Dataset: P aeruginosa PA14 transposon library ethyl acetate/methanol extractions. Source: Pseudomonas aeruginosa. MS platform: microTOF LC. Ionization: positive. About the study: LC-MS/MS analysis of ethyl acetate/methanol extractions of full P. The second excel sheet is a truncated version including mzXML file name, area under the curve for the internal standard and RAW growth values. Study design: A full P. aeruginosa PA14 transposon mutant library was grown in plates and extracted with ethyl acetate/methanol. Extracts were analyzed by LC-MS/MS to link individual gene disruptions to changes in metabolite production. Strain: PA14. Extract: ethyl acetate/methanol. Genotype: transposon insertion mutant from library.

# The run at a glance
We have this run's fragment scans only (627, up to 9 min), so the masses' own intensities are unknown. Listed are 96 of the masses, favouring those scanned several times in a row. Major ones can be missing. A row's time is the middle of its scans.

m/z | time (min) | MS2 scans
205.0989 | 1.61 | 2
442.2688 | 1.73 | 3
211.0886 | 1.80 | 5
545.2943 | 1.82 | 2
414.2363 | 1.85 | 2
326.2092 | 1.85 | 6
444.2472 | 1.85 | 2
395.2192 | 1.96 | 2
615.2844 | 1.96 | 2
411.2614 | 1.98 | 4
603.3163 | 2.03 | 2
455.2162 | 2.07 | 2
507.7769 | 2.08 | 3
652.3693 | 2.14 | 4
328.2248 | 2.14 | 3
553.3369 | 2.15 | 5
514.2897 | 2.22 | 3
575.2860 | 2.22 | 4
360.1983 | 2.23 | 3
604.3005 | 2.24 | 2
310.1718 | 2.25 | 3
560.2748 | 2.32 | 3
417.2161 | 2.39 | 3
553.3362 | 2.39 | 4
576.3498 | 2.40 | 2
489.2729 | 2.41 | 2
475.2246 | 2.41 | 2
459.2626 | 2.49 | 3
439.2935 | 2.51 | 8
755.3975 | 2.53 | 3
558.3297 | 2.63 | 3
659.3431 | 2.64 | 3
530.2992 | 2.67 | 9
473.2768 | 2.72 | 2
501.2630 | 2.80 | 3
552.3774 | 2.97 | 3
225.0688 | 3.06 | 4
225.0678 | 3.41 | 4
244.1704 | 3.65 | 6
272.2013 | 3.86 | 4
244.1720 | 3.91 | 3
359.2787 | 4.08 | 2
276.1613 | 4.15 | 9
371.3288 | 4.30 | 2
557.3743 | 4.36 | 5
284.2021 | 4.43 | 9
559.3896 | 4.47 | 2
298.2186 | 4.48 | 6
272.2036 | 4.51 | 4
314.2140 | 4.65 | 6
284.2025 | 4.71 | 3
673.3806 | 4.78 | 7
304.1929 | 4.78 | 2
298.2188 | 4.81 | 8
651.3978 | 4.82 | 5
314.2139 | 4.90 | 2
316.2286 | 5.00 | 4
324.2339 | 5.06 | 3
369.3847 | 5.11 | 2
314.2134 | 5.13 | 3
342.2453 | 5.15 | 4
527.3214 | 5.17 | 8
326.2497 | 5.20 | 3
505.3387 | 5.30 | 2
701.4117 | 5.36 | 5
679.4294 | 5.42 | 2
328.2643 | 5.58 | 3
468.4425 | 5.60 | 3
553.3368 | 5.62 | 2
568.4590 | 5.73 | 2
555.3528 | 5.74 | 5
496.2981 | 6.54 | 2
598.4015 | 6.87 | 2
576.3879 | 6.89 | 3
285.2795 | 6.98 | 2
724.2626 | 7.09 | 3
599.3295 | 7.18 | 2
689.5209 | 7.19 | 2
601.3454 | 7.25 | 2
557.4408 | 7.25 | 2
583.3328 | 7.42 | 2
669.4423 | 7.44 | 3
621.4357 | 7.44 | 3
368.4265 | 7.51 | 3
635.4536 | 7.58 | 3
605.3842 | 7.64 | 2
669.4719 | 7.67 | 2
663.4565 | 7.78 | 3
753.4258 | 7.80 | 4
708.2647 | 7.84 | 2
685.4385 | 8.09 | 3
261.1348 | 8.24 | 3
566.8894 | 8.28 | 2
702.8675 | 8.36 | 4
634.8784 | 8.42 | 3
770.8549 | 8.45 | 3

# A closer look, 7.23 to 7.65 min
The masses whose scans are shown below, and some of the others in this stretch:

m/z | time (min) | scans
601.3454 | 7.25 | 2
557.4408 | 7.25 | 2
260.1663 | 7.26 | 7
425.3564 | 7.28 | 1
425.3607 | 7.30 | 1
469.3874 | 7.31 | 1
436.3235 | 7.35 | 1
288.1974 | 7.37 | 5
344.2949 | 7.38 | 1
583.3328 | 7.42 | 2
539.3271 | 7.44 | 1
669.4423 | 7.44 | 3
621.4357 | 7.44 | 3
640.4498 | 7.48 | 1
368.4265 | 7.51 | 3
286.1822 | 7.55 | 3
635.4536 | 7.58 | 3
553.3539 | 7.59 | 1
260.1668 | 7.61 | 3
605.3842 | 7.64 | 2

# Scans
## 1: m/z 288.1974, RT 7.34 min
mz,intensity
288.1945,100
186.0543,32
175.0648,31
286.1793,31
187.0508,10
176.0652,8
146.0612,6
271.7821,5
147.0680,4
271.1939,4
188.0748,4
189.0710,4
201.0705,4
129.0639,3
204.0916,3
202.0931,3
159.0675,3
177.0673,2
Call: Likely calcium adduct ion: CaC17H30N+. (p = 0.56)

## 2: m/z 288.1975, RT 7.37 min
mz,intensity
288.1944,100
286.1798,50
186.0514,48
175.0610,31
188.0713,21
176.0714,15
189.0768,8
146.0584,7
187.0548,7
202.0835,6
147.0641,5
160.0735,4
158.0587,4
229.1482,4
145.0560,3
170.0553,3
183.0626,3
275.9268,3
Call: Likely calcium adduct ion: CaC17H30N+. (p = 0.56)

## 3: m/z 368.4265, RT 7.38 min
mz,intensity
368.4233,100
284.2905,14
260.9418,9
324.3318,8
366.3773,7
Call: Ion formula probably C25H54N+.

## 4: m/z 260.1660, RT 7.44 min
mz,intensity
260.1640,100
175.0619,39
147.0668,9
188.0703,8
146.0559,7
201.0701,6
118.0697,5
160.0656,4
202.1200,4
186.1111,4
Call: Tentatively 2-heptyl-3-hydroxy-4(1H)-Quinolone, CCCCCCCc1nc2ccccc2c(O)c1O (C16H21NO2, [M+H]+). (p = 0.61).
Ranked candidates for C16H21NO2 [M+H]+:
0.61 2-heptyl-3-hydroxy-4(1H)-Quinolone, CCCCCCCc1nc2ccccc2c(O)c1O
0.05 2-heptan-2-yl-3-hydroxy-1H-quinolin-4-one, CCCCCC(C)c1[nH]c2ccccc2c(=O)c1O
0.34 not listed
Peak formulas, by exact mass:
m/z 188.0703 C11H10NO2+ (C5H12 lost)
m/z 260.1640 C16H22NO2+ precursor

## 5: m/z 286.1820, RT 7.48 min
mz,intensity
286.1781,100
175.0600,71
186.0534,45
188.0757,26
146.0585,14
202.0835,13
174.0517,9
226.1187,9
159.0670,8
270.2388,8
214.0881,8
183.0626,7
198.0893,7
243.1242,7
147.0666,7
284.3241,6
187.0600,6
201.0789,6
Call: Ion C18H24NO2+, likely [M+H]+ of C18H23NO2; structure open.

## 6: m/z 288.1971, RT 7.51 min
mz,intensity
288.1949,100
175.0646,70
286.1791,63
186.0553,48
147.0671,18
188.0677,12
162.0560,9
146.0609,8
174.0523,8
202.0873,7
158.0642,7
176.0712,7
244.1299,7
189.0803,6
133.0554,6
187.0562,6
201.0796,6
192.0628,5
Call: The ion is C18H26NO2+.

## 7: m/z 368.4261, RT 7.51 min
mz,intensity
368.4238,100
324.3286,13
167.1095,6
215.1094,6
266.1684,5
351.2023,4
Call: Ion formula probably C25H54N+.

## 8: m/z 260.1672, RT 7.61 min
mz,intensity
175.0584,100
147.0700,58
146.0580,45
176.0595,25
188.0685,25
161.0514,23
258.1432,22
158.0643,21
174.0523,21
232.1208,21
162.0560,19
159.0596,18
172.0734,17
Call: Ion formula probably C16H22NO2+.

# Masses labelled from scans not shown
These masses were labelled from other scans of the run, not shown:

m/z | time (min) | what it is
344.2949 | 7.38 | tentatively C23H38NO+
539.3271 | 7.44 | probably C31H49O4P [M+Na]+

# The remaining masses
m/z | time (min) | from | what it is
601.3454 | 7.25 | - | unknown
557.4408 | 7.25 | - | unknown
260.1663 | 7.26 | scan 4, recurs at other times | tentatively 2-heptyl-3-hydroxy-4(1H)-Quinolone, C16H21NO2 [M+H]+ (perhaps background, or a peak's tail)
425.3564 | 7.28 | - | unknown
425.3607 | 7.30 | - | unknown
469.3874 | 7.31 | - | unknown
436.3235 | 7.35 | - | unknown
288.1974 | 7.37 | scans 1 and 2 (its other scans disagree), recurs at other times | probably a calcium adduct ion (perhaps background, or a peak's tail)
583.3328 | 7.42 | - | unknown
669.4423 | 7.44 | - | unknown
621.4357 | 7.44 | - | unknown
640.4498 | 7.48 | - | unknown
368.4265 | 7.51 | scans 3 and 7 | tentatively C25H54N+
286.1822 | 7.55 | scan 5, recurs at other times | probably C18H23NO2 [M+H]+ (perhaps background, or a peak's tail)
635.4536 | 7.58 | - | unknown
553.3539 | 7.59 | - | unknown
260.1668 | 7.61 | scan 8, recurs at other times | tentatively C16H22NO2+ (perhaps background, or a peak's tail)
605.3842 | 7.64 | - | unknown